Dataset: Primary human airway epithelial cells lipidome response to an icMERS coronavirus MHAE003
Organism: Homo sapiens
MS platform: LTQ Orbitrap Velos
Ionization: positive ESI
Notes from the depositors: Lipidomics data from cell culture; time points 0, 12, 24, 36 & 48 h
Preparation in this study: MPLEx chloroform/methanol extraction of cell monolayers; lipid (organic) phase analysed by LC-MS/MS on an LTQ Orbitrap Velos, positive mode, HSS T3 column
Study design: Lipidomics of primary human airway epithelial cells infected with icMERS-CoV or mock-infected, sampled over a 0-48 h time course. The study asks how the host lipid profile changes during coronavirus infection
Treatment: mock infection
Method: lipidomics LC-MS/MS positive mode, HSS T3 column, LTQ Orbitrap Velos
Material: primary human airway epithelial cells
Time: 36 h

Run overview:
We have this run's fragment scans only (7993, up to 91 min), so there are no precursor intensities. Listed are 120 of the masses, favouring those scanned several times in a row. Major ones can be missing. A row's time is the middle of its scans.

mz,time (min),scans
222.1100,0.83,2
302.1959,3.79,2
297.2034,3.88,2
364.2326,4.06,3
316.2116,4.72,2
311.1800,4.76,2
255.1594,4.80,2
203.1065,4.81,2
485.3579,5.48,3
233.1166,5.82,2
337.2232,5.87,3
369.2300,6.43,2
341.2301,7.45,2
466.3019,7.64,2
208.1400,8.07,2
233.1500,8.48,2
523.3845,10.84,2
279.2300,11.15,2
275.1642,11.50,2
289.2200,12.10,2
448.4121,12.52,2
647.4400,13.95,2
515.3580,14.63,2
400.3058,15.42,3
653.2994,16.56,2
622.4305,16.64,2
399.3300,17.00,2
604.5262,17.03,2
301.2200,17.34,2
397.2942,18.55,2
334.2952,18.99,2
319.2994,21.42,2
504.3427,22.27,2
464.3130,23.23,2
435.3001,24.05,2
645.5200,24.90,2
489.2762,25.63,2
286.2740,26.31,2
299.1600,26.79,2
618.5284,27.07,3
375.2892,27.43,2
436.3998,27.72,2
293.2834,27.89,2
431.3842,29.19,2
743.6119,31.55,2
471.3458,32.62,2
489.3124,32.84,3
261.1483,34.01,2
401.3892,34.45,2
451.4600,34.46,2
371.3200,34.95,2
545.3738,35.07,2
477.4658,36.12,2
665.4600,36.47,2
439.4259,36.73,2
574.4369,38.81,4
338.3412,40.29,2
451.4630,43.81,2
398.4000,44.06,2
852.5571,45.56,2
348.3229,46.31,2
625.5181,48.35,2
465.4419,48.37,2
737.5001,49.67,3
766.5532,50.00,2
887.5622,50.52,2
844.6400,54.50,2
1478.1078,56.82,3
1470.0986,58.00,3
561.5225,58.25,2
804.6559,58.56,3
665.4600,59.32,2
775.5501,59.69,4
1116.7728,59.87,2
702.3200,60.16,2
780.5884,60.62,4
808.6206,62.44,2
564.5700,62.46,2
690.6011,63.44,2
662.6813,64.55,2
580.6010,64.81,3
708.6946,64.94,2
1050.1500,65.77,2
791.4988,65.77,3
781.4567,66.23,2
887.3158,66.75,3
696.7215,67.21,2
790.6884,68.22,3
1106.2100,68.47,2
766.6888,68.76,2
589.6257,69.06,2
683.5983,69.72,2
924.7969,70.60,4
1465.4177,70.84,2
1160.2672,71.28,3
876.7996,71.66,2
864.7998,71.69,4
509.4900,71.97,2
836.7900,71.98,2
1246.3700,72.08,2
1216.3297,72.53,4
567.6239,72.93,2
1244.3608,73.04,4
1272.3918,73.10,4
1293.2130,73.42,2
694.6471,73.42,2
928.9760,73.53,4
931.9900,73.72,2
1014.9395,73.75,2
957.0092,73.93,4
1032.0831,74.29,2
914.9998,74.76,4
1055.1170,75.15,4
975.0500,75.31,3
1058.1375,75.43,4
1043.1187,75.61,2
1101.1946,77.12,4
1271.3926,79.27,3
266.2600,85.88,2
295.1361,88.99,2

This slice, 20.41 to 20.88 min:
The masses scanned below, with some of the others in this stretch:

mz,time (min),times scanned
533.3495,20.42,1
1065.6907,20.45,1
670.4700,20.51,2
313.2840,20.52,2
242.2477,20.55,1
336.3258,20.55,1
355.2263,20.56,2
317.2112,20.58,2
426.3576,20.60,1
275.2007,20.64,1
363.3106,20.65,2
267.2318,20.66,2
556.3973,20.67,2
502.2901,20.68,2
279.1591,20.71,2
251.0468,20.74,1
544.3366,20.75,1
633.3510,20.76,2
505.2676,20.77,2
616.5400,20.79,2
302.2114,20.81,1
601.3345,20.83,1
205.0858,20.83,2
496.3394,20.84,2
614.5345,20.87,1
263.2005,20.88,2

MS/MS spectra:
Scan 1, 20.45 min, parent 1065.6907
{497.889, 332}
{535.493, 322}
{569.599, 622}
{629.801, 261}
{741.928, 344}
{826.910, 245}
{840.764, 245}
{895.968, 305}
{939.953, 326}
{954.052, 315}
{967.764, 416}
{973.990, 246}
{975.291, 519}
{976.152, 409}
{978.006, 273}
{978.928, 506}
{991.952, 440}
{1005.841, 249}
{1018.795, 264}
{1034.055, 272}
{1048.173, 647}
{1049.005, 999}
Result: Ion formula probably C52H104N2NaO14P2+. Another ion of the same compound would help confirm this. Some main peaks are unassigned, so the spectrum may be mixed.

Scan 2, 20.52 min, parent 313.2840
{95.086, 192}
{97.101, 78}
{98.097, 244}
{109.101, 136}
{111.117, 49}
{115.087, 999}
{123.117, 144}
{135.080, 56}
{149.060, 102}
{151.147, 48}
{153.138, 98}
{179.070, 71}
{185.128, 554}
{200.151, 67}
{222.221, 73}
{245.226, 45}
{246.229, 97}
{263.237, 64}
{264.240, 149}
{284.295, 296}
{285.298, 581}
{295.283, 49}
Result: Low-mass fragments fit 153.138 C9H17N2+, 123.117 C9H15+, 115.087 C5H11N2O+, 109.101 C8H13+, 98.097 C6H12N+, 97.101 C7H13+, 95.086 C7H11+.

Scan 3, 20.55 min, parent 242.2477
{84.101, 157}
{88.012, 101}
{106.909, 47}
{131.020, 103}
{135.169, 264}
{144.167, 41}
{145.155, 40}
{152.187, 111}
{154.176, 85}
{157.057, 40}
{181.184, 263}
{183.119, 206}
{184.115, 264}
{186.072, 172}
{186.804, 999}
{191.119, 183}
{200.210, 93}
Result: Ion formula probably C15H32NO+. This scan alone may not settle the call. Some main peaks are unassigned, so the spectrum may be mixed.

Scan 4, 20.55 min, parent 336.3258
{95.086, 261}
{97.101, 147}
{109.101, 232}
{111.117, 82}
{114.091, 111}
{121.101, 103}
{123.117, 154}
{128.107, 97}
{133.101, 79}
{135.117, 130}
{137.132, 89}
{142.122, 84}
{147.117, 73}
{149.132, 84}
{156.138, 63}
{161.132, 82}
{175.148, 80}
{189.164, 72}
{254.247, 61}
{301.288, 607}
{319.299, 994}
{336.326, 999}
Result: The ion is C22H42NO+.
Peaks:
336.326: C22H42NO+ precursor
319.299: C22H39O+ (NH3 lost)
301.288: C22H37+ (H2O + NH3 lost)
254.247: C16H32NO+ (C6H10 lost)
175.148: C13H19+
161.132: C12H17+
156.138: C9H18NO+ (C13H24 lost)
149.132: C11H17+ (C11H25NO lost)
147.117: C11H15+
142.122: C8H16NO+ (C14H26 lost)
137.132: C10H17+ (C12H25NO lost)
135.117: C10H15+
133.101: C10H13+
128.107: C7H14NO+
123.117: C9H15+
121.101: C9H13+
114.091: C6H12NO+
111.117: C8H15+
109.101: C8H13+
97.101: C7H13+
95.086: C7H11+

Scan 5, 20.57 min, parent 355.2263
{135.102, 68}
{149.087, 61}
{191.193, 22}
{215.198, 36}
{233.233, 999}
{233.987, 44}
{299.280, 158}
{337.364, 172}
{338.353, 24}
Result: The ion is C23H31O3+. This scan alone may not settle the call. Some main peaks are unassigned, so the spectrum may be mixed.

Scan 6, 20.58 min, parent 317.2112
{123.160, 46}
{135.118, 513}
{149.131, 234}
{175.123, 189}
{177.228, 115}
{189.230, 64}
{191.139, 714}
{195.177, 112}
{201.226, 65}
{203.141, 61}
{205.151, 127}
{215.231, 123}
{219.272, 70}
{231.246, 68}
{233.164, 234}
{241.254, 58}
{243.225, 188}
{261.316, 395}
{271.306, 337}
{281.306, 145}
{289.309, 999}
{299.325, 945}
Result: The ion is C20H29O3+. This scan alone may not settle the call. Some main peaks are unassigned, so the spectrum may be mixed.

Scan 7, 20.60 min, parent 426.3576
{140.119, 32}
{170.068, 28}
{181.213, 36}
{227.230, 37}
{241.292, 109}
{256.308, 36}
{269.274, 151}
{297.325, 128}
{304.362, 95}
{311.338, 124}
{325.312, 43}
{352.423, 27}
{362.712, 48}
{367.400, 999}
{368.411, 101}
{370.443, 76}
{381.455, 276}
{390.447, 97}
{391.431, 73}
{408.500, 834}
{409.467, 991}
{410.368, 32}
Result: The ion is C25H48NO4+. This scan alone may not settle the call.

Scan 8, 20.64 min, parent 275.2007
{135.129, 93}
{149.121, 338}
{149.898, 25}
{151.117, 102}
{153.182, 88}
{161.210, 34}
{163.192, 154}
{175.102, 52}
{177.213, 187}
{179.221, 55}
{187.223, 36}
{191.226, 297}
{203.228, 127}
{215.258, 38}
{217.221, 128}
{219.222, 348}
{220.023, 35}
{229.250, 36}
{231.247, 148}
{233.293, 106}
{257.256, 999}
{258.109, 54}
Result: Ion formula probably C18H27O2+. This scan alone may not settle the call. Some main peaks are unassigned, so the spectrum may be mixed.

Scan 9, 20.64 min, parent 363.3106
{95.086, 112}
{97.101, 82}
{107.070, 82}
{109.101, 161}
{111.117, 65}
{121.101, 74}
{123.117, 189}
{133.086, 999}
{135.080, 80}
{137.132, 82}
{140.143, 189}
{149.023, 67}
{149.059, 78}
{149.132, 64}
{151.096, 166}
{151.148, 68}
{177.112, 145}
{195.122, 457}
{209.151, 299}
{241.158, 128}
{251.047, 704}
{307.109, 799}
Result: [M+H]+ of C20H42O5; probably 3,6,9,12-Tetraoxatetracosan-1-ol, CCCCCCCCCCCCOCCOCCOCCOCCO or a near isomer. Class: Organooxygen compounds.
Ranked candidates for C20H42O5 [M+H]+:
49% 3,6,9,12-Tetraoxatetracosan-1-ol, CCCCCCCCCCCCOCCOCCOCCOCCO
51% something else
Peaks:
195.122: C8H19O5+ (C12H24 lost)
151.148: C11H19+
151.096: C6H15O4+
149.132: C11H17+
137.132: C10H17+
135.080: C9H11O+
123.117: C9H15+
121.101: C9H13+
111.117: C8H15+
109.101: C8H13+
107.070: C4H11O3+
97.101: C7H13+
95.086: C7H11+

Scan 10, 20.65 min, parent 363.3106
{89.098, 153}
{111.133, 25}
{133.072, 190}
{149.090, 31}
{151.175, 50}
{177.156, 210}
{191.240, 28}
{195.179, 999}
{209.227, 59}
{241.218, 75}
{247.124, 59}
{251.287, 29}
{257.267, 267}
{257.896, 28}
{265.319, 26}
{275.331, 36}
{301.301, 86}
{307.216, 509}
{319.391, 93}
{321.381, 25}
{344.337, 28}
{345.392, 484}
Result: Ion formula probably C20H43O5+. This scan alone may not settle the call. Some main peaks are unassigned, so the spectrum may be mixed.

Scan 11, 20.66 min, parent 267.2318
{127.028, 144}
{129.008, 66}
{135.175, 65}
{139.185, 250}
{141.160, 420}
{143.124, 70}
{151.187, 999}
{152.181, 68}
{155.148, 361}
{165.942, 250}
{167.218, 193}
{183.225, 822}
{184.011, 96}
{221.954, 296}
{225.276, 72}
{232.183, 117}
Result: The ion is C17H31O2+. This scan alone may not settle the call. Some main peaks are unassigned, so the spectrum may be mixed.

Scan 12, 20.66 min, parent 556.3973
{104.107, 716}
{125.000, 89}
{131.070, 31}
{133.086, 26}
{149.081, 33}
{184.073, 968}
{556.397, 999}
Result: Low-mass fragments fit 104.107 C5H14NO+. Often a marker: 104.107 (choline); isomers are possible. Formula candidates: C27H59NO8P+, score 0.10.

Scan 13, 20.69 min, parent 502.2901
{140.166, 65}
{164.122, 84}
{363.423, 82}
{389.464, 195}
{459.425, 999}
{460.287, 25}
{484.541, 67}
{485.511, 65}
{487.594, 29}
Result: The ion is C23H46NNaO7P+. This scan alone may not settle the call. Some main peaks are unassigned, so the spectrum may be mixed.

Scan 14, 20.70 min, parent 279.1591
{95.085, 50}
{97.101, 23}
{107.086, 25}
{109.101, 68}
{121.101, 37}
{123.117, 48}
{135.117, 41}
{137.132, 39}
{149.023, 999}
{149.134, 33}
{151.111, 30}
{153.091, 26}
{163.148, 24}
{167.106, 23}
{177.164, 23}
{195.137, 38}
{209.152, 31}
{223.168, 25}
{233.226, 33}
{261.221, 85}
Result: Ion C16H23O4+, likely [M+H]+ of C16H22O4; structure open. Class: Benzene and substituted derivatives.
Peaks:
149.023: C8H5O3+ (C8H18O lost)
135.117: C10H15+ (C6H8O4 lost)
123.117: C9H15+ (C7H8O4 lost)
109.101: C8H13+ (C8H10O4 lost)
95.085: C7H11+ (C9H12O4 lost)

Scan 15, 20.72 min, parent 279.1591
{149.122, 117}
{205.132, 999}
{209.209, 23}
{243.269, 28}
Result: The ion is C16H23O4+. This scan alone may not settle the call. Some main peaks are unassigned, so the spectrum may be mixed.

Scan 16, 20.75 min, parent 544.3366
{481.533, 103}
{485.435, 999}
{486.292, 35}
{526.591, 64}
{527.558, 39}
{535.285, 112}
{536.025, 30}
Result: The ion is C26H52NNaO7P+. This scan alone may not settle the call. Some main peaks are unassigned, so the spectrum may be mixed.

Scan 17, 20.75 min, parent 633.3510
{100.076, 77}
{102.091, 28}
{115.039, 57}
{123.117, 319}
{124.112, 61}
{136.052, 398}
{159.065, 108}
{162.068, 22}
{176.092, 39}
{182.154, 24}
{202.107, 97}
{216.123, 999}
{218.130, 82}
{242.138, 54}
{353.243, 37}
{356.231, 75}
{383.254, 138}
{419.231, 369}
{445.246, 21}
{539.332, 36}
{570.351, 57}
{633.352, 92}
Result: Low-mass fragments fit 124.112 C8H14N+, 123.117 C9H15+, 115.039 C5H7O3+.

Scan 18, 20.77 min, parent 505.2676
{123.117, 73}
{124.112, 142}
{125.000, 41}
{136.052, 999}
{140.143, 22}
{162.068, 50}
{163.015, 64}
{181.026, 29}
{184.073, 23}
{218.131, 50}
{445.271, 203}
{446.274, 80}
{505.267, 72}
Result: Low-mass fragments fit 124.112 C8H14N+, 123.117 C9H15+.

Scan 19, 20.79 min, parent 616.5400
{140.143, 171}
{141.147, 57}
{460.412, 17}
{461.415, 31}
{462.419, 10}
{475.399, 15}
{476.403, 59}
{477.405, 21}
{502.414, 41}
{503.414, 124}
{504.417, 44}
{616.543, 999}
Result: Reads as inorganic or metal-containing ion. This scan alone may not settle the call.

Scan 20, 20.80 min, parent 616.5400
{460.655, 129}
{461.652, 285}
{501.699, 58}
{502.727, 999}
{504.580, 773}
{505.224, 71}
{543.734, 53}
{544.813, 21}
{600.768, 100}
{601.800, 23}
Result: Reads as inorganic or metal-containing ion.

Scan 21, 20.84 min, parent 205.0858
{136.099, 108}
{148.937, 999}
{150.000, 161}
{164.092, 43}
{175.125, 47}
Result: The ion is C12H13O3+. This scan alone may not settle the call. Some main peaks are unassigned, so the spectrum may be mixed.

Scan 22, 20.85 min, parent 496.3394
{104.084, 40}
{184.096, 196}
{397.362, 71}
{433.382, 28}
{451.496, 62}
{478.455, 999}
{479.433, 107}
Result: The ion is C24H51NO7P+. This scan alone may not settle the call. Some main peaks are unassigned, so the spectrum may be mixed.

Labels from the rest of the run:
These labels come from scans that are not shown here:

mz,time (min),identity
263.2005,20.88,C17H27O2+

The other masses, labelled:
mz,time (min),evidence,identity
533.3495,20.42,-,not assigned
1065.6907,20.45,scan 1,tentatively C52H104N2NaO14P2+ (the spectrum may be mixed)
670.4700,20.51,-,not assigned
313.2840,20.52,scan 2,not assigned
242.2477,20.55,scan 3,tentatively C15H32NO+ (the spectrum may be mixed)
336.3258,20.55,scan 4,C22H42NO+
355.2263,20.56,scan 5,probably C23H31O3+ (the spectrum may be mixed)
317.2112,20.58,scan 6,probably C20H29O3+ (the spectrum may be mixed)
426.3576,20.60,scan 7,probably C25H48NO4+
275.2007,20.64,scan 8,tentatively C18H27O2+ (the spectrum may be mixed)
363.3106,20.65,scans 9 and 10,"likely 3,6,9,12-Tetraoxatetracosan-1-ol or an isomer, C20H42O5 [M+H]+, usually a lab contaminant"
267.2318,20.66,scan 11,probably C17H31O2+ (the spectrum may be mixed)
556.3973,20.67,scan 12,not assigned
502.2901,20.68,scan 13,probably C23H46NNaO7P+ (the spectrum may be mixed)
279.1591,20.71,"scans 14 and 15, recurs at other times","probably C16H22O4 [M+H]+ (perhaps background, or a peak's tail)"
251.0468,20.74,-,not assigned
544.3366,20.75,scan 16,probably C26H52NNaO7P+ (the spectrum may be mixed)
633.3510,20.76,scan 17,not assigned
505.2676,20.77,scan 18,not assigned
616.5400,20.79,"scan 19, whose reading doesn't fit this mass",not assigned
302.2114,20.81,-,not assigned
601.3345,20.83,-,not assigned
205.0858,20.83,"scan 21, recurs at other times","probably C12H13O3+ (the spectrum may be mixed) (perhaps background, or a peak's tail)"
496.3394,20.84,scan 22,probably C24H51NO7P+ (the spectrum may be mixed)
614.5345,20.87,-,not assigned